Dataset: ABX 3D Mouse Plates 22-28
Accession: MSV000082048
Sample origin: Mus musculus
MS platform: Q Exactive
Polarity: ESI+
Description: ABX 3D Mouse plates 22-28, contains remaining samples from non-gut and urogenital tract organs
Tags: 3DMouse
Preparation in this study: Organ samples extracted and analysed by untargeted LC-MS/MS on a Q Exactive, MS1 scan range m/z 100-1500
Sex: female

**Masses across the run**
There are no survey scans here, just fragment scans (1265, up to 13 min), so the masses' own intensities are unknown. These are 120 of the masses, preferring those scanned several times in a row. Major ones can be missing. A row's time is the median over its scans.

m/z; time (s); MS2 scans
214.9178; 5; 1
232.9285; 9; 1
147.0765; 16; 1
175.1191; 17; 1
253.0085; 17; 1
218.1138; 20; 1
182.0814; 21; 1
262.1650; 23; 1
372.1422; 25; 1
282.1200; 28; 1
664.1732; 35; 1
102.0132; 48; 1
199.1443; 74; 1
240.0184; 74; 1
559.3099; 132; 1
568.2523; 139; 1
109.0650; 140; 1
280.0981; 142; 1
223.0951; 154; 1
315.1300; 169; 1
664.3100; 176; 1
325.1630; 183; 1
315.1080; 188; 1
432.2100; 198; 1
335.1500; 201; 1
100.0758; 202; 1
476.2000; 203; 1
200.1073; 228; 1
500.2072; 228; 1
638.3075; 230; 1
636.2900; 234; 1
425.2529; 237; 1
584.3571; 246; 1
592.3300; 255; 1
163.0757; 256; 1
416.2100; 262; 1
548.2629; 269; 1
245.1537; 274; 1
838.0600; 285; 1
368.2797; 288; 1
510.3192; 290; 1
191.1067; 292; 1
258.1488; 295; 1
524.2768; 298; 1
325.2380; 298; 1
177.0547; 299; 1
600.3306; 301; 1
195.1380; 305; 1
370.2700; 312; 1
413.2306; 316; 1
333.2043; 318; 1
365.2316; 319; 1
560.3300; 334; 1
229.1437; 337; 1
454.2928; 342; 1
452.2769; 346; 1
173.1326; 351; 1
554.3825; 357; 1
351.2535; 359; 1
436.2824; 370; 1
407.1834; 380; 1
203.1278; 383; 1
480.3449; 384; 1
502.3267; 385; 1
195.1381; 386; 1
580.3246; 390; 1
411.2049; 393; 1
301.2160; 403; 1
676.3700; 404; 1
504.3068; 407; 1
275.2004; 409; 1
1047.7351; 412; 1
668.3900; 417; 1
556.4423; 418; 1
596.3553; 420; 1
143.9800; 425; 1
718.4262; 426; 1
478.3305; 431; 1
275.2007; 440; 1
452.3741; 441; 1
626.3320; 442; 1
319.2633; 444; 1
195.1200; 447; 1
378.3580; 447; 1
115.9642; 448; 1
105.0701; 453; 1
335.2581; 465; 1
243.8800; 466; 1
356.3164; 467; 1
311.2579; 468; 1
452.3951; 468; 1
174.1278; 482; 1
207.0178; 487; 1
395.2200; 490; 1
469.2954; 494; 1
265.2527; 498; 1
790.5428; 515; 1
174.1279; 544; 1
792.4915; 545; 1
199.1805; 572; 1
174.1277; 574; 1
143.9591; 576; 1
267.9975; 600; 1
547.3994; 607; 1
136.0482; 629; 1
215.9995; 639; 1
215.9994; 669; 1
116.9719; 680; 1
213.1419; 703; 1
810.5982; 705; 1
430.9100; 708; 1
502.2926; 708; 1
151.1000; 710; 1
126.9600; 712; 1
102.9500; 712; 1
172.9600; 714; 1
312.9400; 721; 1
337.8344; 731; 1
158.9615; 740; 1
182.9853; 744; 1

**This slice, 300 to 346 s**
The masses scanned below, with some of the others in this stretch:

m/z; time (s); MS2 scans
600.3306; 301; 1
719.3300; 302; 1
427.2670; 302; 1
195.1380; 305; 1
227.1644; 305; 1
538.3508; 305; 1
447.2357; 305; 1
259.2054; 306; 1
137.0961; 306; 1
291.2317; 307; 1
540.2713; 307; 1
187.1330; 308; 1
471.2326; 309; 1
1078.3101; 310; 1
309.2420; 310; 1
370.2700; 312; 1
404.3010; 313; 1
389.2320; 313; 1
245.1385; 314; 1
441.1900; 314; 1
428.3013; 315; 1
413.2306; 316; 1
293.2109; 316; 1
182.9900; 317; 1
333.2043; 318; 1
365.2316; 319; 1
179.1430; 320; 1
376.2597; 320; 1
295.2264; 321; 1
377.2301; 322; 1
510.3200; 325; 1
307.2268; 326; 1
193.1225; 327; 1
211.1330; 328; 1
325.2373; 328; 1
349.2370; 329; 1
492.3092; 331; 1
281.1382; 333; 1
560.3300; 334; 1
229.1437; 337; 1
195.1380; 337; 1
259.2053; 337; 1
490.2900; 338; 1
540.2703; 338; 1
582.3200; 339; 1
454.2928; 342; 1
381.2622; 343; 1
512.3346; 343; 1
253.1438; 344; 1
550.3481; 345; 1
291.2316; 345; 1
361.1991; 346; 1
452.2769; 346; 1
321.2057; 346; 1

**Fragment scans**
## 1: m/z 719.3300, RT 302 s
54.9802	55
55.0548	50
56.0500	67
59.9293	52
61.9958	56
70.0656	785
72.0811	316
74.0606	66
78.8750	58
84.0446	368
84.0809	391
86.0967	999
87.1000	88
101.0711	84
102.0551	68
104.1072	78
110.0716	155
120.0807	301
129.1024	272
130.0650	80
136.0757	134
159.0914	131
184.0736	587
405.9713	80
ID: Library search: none. Ranked ion formulas (unconfirmed): C39H51N4O5S2+ 0.31. Low-mass fragments fit 159.0914 C10H11N2+, 136.0757 C8H10NO+, 130.0650 C9H8N+, 129.1024 C6H13N2O+, 120.0807 C8H10N+, 110.0716 C5H8N3+, 104.1072 C5H14NO+, 102.0551 C4H8NO2+, 101.0711 C4H9N2O+, 86.0967 C5H12N+, 84.0809 C5H10N+, 84.0446 C4H6NO+, 74.0606 C3H8NO+, 72.0811 C4H10N+, 70.0656 C4H8N+, 56.0500 C3H6N+, 55.0548 C4H7+. Possible markers: 120.0807 (phenylalanine immonium), 110.0716 (histidine immonium), 84.0809 (lysine or pipecolate immonium).

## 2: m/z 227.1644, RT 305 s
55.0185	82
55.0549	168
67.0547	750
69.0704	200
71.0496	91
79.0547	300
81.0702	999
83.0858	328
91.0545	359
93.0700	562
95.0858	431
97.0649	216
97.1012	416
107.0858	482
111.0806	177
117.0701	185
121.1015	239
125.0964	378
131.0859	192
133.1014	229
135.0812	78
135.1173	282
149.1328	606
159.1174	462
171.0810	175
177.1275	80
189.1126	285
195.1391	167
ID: C13H23O3+; most likely C13H22O3 as [M+H]+. No structure assigned. Likely class: Fatty Acyls.
Peak assignments:
- 55.0185 = C3H3O+
- 55.0549 = C4H7+
- 67.0547 = C5H7+
- 69.0704 = C5H9+
- 71.0496 = C4H7O+
- 79.0547 = C6H7+
- 81.0702 = C6H9+
- 83.0858 = C6H11+
- 91.0545 = C7H7+
- 93.0700 = C7H9+
- 95.0858 = C7H11+
- 97.0649 = C6H9O+
- 97.1012 = C7H13+
- 107.0858 = C8H11+
- 111.0806 = C7H11O+
- 117.0701 = C9H9+
- 121.1015 = C9H13+
- 125.0964 = C8H13O+
- 131.0859 = C10H11+
- 133.1014 = C10H13+
- 135.1173 = C10H15+
- 149.1328 = C11H17+
- 159.1174 = C12H15+
- 177.1275 = C12H17O+
- 195.1391 = C12H19O2+

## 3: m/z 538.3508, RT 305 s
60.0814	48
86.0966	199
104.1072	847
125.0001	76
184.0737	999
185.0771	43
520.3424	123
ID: [M+H]+ of LPC 18:1;O, C26H52NO8P.
Peak assignments:
- 60.0814 = C3H10N+
- 86.0966 = C5H12N+
- 104.1072 = C5H14NO+
- 125.0001 = C2H6O4P+
- 184.0737 = C5H15NO4P+
- 520.3424 = C26H51NO7P+

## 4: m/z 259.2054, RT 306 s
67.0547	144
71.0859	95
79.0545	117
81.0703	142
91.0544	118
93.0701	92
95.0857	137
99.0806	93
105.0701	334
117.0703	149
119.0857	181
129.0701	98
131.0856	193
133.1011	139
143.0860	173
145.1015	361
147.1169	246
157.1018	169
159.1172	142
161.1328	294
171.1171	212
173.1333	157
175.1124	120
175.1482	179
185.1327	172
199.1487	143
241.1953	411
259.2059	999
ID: Ion formula C18H27O+; adduct and structure open. Likely class: Fatty Acyls.
Peak assignments:
- 67.0547 = C5H7+
- 71.0859 = C5H11+
- 79.0545 = C6H7+
- 81.0703 = C6H9+
- 91.0544 = C7H7+
- 93.0701 = C7H9+
- 95.0857 = C7H11+
- 99.0806 = C6H11O+
- 105.0701 = C8H9+
- 117.0703 = C9H9+
- 119.0857 = C9H11+
- 129.0701 = C10H9+
- 131.0856 = C10H11+
- 133.1011 = C10H13+
- 143.0860 = C11H11+
- 145.1015 = C11H13+
- 147.1169 = C11H15+
- 157.1018 = C12H13+
- 159.1172 = C12H15+
- 161.1328 = C12H17+
- 171.1171 = C13H15+
- 173.1333 = C13H17+
- 175.1124 = C12H15O+
- 175.1482 = C13H19+
- 185.1327 = C14H17+
- 199.1487 = C15H19+
- 241.1953 = C18H25+
- 259.2059 = C18H27O+ precursor

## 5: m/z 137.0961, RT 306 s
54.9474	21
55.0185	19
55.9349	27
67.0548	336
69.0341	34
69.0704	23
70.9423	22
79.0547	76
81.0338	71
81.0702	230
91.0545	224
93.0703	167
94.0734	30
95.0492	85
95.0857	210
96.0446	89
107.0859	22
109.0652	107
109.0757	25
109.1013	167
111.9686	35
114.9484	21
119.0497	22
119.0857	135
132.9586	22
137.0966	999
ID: Ion formula C9H13O+; adduct and structure open.
Peak assignments:
- 55.0185 = C3H3O+
- 67.0548 = C5H7+
- 69.0341 = C4H5O+
- 69.0704 = C5H9+
- 79.0547 = C6H7+
- 81.0338 = C5H5O+
- 81.0702 = C6H9+
- 91.0545 = C7H7+
- 93.0703 = C7H9+
- 95.0492 = C6H7O+
- 95.0857 = C7H11+
- 107.0859 = C8H11+
- 109.0652 = C7H9O+
- 109.1013 = C8H13+
- 119.0857 = C9H11+
- 137.0966 = C9H13O+ precursor

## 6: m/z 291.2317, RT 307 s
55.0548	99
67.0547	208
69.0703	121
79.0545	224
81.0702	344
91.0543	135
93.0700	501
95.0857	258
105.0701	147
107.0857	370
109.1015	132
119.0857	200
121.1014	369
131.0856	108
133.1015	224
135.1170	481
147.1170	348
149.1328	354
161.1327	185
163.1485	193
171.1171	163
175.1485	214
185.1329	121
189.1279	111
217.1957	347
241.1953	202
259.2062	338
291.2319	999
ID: Ion formula C19H31O2+; adduct and structure open. Likely class: Fatty Acyls.
Peak assignments:
- 55.0548 = C4H7+
- 67.0547 = C5H7+
- 69.0703 = C5H9+
- 79.0545 = C6H7+
- 81.0702 = C6H9+
- 91.0543 = C7H7+
- 93.0700 = C7H9+
- 95.0857 = C7H11+
- 105.0701 = C8H9+
- 107.0857 = C8H11+
- 109.1015 = C8H13+
- 119.0857 = C9H11+
- 121.1014 = C9H13+
- 131.0856 = C10H11+
- 133.1015 = C10H13+
- 135.1170 = C10H15+
- 147.1170 = C11H15+
- 149.1328 = C11H17+
- 161.1327 = C12H17+
- 163.1485 = C12H19+
- 175.1485 = C13H19+
- 189.1279 = C13H17O+
- 217.1957 = C16H25+
- 241.1953 = C18H25+
- 259.2062 = C18H27O+
- 291.2319 = C19H31O2+ precursor

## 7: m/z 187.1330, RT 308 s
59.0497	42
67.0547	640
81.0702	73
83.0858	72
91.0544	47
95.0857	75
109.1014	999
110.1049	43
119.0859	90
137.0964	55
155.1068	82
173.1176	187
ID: C10H19O3+; most likely C10H18O3 as [M+H]+. No structure assigned.
Peak assignments:
- 59.0497 = C3H7O+
- 67.0547 = C5H7+
- 81.0702 = C6H9+
- 83.0858 = C6H11+
- 91.0544 = C7H7+
- 95.0857 = C7H11+
- 109.1014 = C8H13+
- 119.0859 = C9H11+
- 137.0964 = C9H13O+
- 155.1068 = C9H15O2+
- 173.1176 = C9H17O3+
Possible structures for C10H18O3 [M+H]+ (probability):
- Methyl 9-oxononanoate, COC(=O)CCCCCCCC=O 0.18
- something else 0.82

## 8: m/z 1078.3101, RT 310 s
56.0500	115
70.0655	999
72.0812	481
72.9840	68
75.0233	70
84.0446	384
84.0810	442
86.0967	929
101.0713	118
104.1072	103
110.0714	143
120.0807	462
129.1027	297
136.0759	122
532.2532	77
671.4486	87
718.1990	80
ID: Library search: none. No formula scored well. Low-mass fragments fit 136.0759 C8H10NO+, 129.1027 C6H13N2O+, 120.0807 C8H10N+, 110.0714 C5H8N3+, 104.1072 C5H14NO+, 101.0713 C4H9N2O+, 86.0967 C5H12N+, 84.0810 C5H10N+, 84.0446 C4H6NO+, 72.0812 C4H10N+, 70.0655 C4H8N+, 56.0500 C3H6N+. Possible markers: 120.0807 (phenylalanine immonium), 86.0967 (leucine or isoleucine immonium), 84.0810 (lysine or pipecolate immonium).

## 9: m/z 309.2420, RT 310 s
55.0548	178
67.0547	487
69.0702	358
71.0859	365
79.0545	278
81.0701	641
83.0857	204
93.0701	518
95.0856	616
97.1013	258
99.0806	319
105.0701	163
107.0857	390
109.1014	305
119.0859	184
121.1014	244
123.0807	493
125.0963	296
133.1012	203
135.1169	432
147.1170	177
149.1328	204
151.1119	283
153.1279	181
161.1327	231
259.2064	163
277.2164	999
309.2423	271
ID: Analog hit: FA 18:1;O methyl ester | [M+H-H2O]+ | delta +13.9793 | +O -H2. That gives C19H33O3+. Suggests CH2 oxidized to a carbonyl. The link is tentative.
Peak assignments:
- 55.0548 = C4H7+
- 67.0547 = C5H7+
- 69.0702 = C5H9+
- 71.0859 = C5H11+
- 79.0545 = C6H7+
- 81.0701 = C6H9+
- 83.0857 = C6H11+
- 93.0701 = C7H9+
- 95.0856 = C7H11+
- 97.1013 = C7H13+
- 99.0806 = C6H11O+
- 105.0701 = C8H9+
- 107.0857 = C8H11+
- 109.1014 = C8H13+
- 119.0859 = C9H11+
- 121.1014 = C9H13+
- 123.0807 = C8H11O+
- 125.0963 = C8H13O+
- 133.1012 = C10H13+
- 135.1169 = C10H15+
- 147.1170 = C11H15+
- 149.1328 = C11H17+
- 151.1119 = C10H15O+
- 153.1279 = C10H17O+
- 161.1327 = C12H17+
- 259.2064 = C18H27O+
- 277.2164 = C18H29O2+
- 309.2423 = C19H33O3+ precursor

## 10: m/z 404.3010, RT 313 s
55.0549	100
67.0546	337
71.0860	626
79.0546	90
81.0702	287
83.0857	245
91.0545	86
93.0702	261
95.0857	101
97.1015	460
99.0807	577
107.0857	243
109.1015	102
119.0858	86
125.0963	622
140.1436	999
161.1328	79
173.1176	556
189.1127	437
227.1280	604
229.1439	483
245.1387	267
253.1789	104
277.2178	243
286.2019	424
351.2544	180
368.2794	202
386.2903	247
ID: Best ion formula, uncertain: C21H42NO6+.
Peak assignments:
- 55.0549 = C4H7+
- 67.0546 = C5H7+
- 71.0860 = C5H11+
- 79.0546 = C6H7+
- 81.0702 = C6H9+
- 83.0857 = C6H11+
- 91.0545 = C7H7+
- 93.0702 = C7H9+
- 95.0857 = C7H11+
- 97.1015 = C7H13+
- 99.0807 = C6H11O+
- 107.0857 = C8H11+
- 109.1015 = C8H13+
- 119.0858 = C9H11+
- 125.0963 = C8H13O+
- 140.1436 = C9H18N+
- 161.1328 = C12H17+
- 173.1176 = C9H17O3+
- 189.1127 = C9H17O4+
- 229.1439 = C12H21O4+
- 245.1387 = C12H21O5+
- 277.2178 = C18H29O2+
- 286.2019 = C15H28NO4+
- 351.2544 = C21H35O4+
- 368.2794 = C21H38NO4+
- 386.2903 = C21H40NO5+

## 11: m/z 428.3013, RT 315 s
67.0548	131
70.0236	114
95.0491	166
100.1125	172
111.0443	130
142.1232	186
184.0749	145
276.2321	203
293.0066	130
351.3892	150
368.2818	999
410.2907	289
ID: Ion formula C23H42NO6+; adduct and structure open.
Peak assignments:
- 67.0548 = C5H7+
- 95.0491 = C6H7O+
- 100.1125 = C6H14N+
- 111.0443 = C6H7O2+
- 142.1232 = C8H16NO+
- 276.2321 = C18H30NO+
- 368.2818 = C21H38NO4+
- 410.2907 = C23H40NO5+

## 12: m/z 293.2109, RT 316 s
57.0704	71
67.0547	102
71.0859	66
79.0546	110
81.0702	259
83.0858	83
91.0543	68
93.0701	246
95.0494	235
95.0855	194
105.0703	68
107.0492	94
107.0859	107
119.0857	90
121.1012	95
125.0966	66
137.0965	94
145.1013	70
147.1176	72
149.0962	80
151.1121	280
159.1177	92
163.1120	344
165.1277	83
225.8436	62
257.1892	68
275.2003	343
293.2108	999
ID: Ion formula C18H29O3+; adduct and structure open.
Peak assignments:
- 57.0704 = C4H9+
- 67.0547 = C5H7+
- 71.0859 = C5H11+
- 79.0546 = C6H7+
- 81.0702 = C6H9+
- 83.0858 = C6H11+
- 91.0543 = C7H7+
- 93.0701 = C7H9+
- 95.0494 = C6H7O+
- 95.0855 = C7H11+
- 105.0703 = C8H9+
- 107.0492 = C7H7O+
- 107.0859 = C8H11+
- 119.0857 = C9H11+
- 121.1012 = C9H13+
- 125.0966 = C8H13O+
- 137.0965 = C9H13O+
- 145.1013 = C11H13+
- 147.1176 = C11H15+
- 149.0962 = C10H13O+
- 151.1121 = C10H15O+
- 159.1177 = C12H15+
- 163.1120 = C11H15O+
- 165.1277 = C11H17O+
- 275.2003 = C18H27O2+
- 293.2108 = C18H29O3+ precursor

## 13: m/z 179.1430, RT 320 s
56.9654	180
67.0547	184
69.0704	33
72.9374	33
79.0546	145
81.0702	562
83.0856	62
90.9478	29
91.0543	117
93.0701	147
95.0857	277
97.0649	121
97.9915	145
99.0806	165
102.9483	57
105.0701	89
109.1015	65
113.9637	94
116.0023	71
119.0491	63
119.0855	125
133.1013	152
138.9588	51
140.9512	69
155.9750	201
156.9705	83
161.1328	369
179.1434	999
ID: Ion formula C12H19O+; adduct and structure open.
Peak assignments:
- 67.0547 = C5H7+
- 69.0704 = C5H9+
- 79.0546 = C6H7+
- 81.0702 = C6H9+
- 83.0856 = C6H11+
- 91.0543 = C7H7+
- 93.0701 = C7H9+
- 95.0857 = C7H11+
- 97.0649 = C6H9O+
- 99.0806 = C6H11O+
- 105.0701 = C8H9+
- 109.1015 = C8H13+
- 119.0855 = C9H11+
- 133.1013 = C10H13+
- 161.1328 = C12H17+
- 179.1434 = C12H19O+ precursor

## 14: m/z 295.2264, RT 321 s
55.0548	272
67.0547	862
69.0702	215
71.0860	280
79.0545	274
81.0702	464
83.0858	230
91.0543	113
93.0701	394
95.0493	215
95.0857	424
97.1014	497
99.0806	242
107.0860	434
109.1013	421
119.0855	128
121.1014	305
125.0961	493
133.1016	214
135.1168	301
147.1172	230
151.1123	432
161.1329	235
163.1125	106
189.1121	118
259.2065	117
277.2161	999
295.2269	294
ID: Ion formula C18H31O3+; adduct and structure open.
Peak assignments:
- 55.0548 = C4H7+
- 67.0547 = C5H7+
- 69.0702 = C5H9+
- 71.0860 = C5H11+
- 79.0545 = C6H7+
- 81.0702 = C6H9+
- 83.0858 = C6H11+
- 91.0543 = C7H7+
- 93.0701 = C7H9+
- 95.0493 = C6H7O+
- 95.0857 = C7H11+
- 97.1014 = C7H13+
- 99.0806 = C6H11O+
- 107.0860 = C8H11+
- 109.1013 = C8H13+
- 119.0855 = C9H11+
- 121.1014 = C9H13+
- 125.0961 = C8H13O+
- 133.1016 = C10H13+
- 135.1168 = C10H15+
- 147.1172 = C11H15+
- 151.1123 = C10H15O+
- 161.1329 = C12H17+
- 163.1125 = C11H15O+
- 259.2065 = C18H27O+
- 277.2161 = C18H29O2+
- 295.2269 = C18H31O3+ precursor

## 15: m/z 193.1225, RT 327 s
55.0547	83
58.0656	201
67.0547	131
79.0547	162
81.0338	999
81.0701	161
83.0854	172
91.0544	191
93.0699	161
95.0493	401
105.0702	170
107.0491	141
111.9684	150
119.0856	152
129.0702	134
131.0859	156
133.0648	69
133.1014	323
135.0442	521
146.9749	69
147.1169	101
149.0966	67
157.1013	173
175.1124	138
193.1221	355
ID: Ion formula C12H17O2+; adduct and structure open.
Peak assignments:
- 55.0547 = C4H7+
- 67.0547 = C5H7+
- 79.0547 = C6H7+
- 81.0338 = C5H5O+
- 81.0701 = C6H9+
- 83.0854 = C6H11+
- 91.0544 = C7H7+
- 93.0699 = C7H9+
- 95.0493 = C6H7O+
- 105.0702 = C8H9+
- 107.0491 = C7H7O+
- 119.0856 = C9H11+
- 129.0702 = C10H9+
- 131.0859 = C10H11+
- 133.0648 = C9H9O+
- 133.1014 = C10H13+
- 135.0442 = C8H7O2+
- 147.1169 = C11H15+
- 149.0966 = C10H13O+
- 157.1013 = C12H13+
- 175.1124 = C12H15O+
- 193.1221 = C12H17O2+ precursor

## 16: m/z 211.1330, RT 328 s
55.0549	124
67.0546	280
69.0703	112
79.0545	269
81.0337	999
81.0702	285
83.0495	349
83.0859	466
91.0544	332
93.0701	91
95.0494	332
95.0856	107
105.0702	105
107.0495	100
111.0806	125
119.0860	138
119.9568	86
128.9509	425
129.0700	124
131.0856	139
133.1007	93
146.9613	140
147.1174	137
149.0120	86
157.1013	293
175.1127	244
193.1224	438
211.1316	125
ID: Ion formula C12H19O3+; adduct and structure open.
Peak assignments:
- 55.0549 = C4H7+
- 67.0546 = C5H7+
- 69.0703 = C5H9+
- 79.0545 = C6H7+
- 81.0337 = C5H5O+
- 81.0702 = C6H9+
- 83.0495 = C5H7O+
- 83.0859 = C6H11+
- 91.0544 = C7H7+
- 93.0701 = C7H9+
- 95.0494 = C6H7O+
- 95.0856 = C7H11+
- 105.0702 = C8H9+
- 107.0495 = C7H7O+
- 111.0806 = C7H11O+
- 119.0860 = C9H11+
- 129.0700 = C10H9+
- 131.0856 = C10H11+
- 133.1007 = C10H13+
- 147.1174 = C11H15+
- 157.1013 = C12H13+
- 175.1127 = C12H15O+
- 193.1224 = C12H17O2+
- 211.1316 = C12H19O3+ precursor

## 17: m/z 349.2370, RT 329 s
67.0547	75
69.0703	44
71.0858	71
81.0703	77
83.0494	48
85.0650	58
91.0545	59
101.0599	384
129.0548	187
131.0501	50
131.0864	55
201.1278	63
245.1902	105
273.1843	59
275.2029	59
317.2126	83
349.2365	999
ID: Ion formula C21H33O4+; adduct and structure open.
Peak assignments:
- 67.0547 = C5H7+
- 69.0703 = C5H9+
- 71.0858 = C5H11+
- 81.0703 = C6H9+
- 83.0494 = C5H7O+
- 85.0650 = C5H9O+
- 91.0545 = C7H7+
- 101.0599 = C5H9O2+
- 129.0548 = C6H9O3+
- 131.0501 = C9H7O+
- 131.0864 = C10H11+
- 201.1278 = C14H17O+
- 245.1902 = C17H25O+
- 273.1843 = C18H25O2+
- 317.2126 = C20H29O3+
- 349.2365 = C21H33O4+ precursor
Possible structures (probability):
- Prostaglandin E2 methyl ester, CCCCCC(O)C=CC1C(O)CC(=O)C1CC=CCCCC(=O)OC as [M+H-H2O]+ 0.06
- CCCCCC(O)C=CC1C(O)CC2OC(=CCCCC(=O)OC)CC21 as [M+H-H2O]+ 0.04
- 6-oxo-6-(9-phenylnonoxy)hexanoic acid, O=C(O)CCCCC(=O)OCCCCCCCCCc1ccccc1 as [M+H]+ 0.03
- something else 0.87

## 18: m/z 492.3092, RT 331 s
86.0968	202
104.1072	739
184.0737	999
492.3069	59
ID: Fragments are those of a lysophosphatidylcholine. Mass fits LPC 16:2, C24H46NO7P, as [M+H]+.
Peak assignments:
- 86.0968 = C5H12N+
- 104.1072 = C5H14NO+
- 184.0737 = C5H15NO4P+
- 492.3069 = C24H47NO7P+ precursor

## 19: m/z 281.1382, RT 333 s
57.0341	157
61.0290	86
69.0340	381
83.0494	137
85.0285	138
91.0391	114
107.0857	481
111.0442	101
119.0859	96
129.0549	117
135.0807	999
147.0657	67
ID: Ion formula C15H21O5+; adduct and structure open.
Peak assignments:
- 57.0341 = C3H5O+
- 61.0290 = C2H5O2+
- 69.0340 = C4H5O+
- 83.0494 = C5H7O+
- 85.0285 = C4H5O2+
- 91.0391 = C3H7O3+
- 107.0857 = C8H11+
- 111.0442 = C6H7O2+
- 119.0859 = C9H11+
- 129.0549 = C6H9O3+
- 135.0807 = C9H11O+
- 147.0657 = C6H11O4+
Possible structures for C15H22O6 [M+H-H2O]+ (probability):
- Cc1ccc(C2OC(CO)C(O)C(C(O)CO)O2)cc1C 0.27
- Cc1ccc(C2OCC(O)C(C(O)C(O)CO)O2)cc1C 0.09
- Cc1ccc(C2OCC(O)C(C(O)C(O)CO)O2)c(C)c1 0.07
- something else 0.57

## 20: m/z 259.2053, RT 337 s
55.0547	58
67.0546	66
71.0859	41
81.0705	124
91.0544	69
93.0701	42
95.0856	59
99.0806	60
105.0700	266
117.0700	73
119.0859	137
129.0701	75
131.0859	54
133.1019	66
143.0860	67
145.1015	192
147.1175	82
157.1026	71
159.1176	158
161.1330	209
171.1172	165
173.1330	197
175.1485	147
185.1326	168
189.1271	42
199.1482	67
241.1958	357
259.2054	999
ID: Ion formula C18H27O+; adduct and structure open. Likely class: Fatty Acyls.
Peak assignments:
- 55.0547 = C4H7+
- 67.0546 = C5H7+
- 71.0859 = C5H11+
- 81.0705 = C6H9+
- 91.0544 = C7H7+
- 93.0701 = C7H9+
- 95.0856 = C7H11+
- 99.0806 = C6H11O+
- 105.0700 = C8H9+
- 117.0700 = C9H9+
- 119.0859 = C9H11+
- 129.0701 = C10H9+
- 131.0859 = C10H11+
- 133.1019 = C10H13+
- 143.0860 = C11H11+
- 145.1015 = C11H13+
- 147.1175 = C11H15+
- 159.1176 = C12H15+
- 161.1330 = C12H17+
- 171.1172 = C13H15+
- 173.1330 = C13H17+
- 175.1485 = C13H19+
- 185.1326 = C14H17+
- 189.1271 = C13H17O+
- 199.1482 = C15H19+
- 241.1958 = C18H25+
- 259.2054 = C18H27O+ precursor

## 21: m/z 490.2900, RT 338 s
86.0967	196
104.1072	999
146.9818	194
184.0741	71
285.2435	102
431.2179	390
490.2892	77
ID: Lipid LPC 14:0 (C22H46NO7P, [M+Na]+), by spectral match. Class: lysophosphatidylcholine.
Peak assignments:
- 86.0967 = C5H12N+
- 104.1072 = C5H14NO+
- 146.9818 = C2H5NaO4P+
- 285.2435 = C17H33O3+
- 431.2179 = C19H37NaO7P+
- 490.2892 = C22H46NNaO7P+ precursor

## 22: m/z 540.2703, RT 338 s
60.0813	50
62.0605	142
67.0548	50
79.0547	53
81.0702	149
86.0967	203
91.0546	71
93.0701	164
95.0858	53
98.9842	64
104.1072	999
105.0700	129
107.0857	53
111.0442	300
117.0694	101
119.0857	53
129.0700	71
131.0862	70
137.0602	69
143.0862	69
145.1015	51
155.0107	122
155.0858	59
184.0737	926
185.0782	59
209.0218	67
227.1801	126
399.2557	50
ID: Best ion formula, uncertain: C25H44NNaO8P+. Another ion of the same compound would help confirm this.
Peak assignments:
- 60.0813 = C3H10N+
- 62.0605 = C2H8NO+
- 67.0548 = C5H7+
- 79.0547 = C6H7+
- 81.0702 = C6H9+
- 86.0967 = C5H12N+
- 91.0546 = C7H7+
- 93.0701 = C7H9+
- 95.0858 = C7H11+
- 104.1072 = C5H14NO+
- 105.0700 = C8H9+
- 107.0857 = C8H11+
- 111.0442 = C6H7O2+
- 117.0694 = C9H9+
- 119.0857 = C9H11+
- 129.0700 = C10H9+
- 131.0862 = C10H11+
- 137.0602 = C8H9O2+
- 143.0862 = C11H11+
- 145.1015 = C11H13+
- 155.0858 = C12H11+
- 227.1801 = C17H23+

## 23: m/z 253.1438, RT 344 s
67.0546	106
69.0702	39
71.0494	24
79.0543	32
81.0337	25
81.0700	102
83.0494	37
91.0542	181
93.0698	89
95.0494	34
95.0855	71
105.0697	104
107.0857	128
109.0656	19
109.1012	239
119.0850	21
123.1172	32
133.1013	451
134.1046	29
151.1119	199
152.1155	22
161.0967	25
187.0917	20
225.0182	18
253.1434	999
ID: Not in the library, but it fragments like Jasmonic acid (CCC=CCC1C(=O)CCC1CC(=O)O) offset by +42.0106 = +C2H2O. Ion C14H21O4+, neutral C14H20O4. The link is tentative.
Peak assignments:
- 67.0546 = C5H7+
- 69.0702 = C5H9+
- 71.0494 = C4H7O+
- 79.0543 = C6H7+
- 81.0337 = C5H5O+
- 81.0700 = C6H9+
- 83.0494 = C5H7O+
- 91.0542 = C7H7+
- 93.0698 = C7H9+
- 95.0494 = C6H7O+
- 95.0855 = C7H11+
- 105.0697 = C8H9+
- 107.0857 = C8H11+
- 109.0656 = C7H9O+
- 109.1012 = C8H13+
- 119.0850 = C9H11+
- 123.1172 = C9H15+
- 133.1013 = C10H13+
- 151.1119 = C10H15O+
- 161.0967 = C11H13O+
- 253.1434 = C14H21O4+ precursor

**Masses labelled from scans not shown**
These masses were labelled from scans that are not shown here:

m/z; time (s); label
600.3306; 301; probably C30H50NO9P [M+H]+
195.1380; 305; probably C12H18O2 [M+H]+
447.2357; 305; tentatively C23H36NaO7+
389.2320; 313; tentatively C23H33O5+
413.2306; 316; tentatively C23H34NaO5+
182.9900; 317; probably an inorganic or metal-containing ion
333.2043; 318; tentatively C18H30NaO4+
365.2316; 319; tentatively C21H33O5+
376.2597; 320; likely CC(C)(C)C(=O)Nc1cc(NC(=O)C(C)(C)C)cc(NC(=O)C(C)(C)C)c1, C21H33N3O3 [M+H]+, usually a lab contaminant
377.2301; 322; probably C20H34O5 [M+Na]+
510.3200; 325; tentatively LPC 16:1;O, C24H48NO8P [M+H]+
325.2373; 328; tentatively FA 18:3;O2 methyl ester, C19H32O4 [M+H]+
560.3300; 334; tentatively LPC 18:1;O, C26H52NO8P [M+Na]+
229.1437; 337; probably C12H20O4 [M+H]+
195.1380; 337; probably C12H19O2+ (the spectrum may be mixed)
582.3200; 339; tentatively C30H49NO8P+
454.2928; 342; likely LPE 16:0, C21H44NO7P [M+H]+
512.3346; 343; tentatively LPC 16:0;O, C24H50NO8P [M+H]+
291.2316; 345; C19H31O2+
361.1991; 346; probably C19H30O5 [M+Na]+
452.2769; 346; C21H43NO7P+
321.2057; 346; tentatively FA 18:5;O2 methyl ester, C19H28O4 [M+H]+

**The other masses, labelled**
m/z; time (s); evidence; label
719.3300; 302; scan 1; not assigned
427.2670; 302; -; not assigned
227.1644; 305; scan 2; probably C13H22O3 [M+H]+
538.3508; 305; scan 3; LPC 18:1;O, C26H52NO8P [M+H]+
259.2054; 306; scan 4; C18H27O+
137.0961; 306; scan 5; C9H13O+
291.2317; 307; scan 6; C19H31O2+
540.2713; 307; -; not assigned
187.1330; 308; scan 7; probably C10H18O3 [M+H]+
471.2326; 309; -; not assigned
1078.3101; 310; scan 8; not assigned
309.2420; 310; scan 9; C19H33O3+
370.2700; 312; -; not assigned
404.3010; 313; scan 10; tentatively C21H42NO6+
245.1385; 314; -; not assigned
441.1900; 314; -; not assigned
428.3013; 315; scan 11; C23H42NO6+
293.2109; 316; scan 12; C18H29O3+
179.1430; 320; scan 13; C12H19O+
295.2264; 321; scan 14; C18H31O3+
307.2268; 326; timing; probably [M+H-H2O]+ of the molecule that gives 325.2373 (tentatively FA 18:3;O2 methyl ester)
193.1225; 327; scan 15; C12H17O2+
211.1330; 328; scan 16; C12H19O3+
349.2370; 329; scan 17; C21H33O4+
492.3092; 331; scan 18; LPC 16:2, C24H46NO7P [M+H]+
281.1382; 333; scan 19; C15H21O5+
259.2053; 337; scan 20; C18H27O+
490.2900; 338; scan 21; putatively LPC 14:0, C22H46NO7P [M+Na]+
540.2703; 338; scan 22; tentatively C25H44NNaO8P+
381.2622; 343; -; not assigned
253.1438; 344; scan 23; C14H21O4+
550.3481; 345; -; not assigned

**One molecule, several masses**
- At 328 s, 2 masses probably come from one molecule, tentatively FA 18:3;O2 methyl ester (C19H32O4): 325.2373 [M+H]+ and 307.2268 [M+H-H2O]+.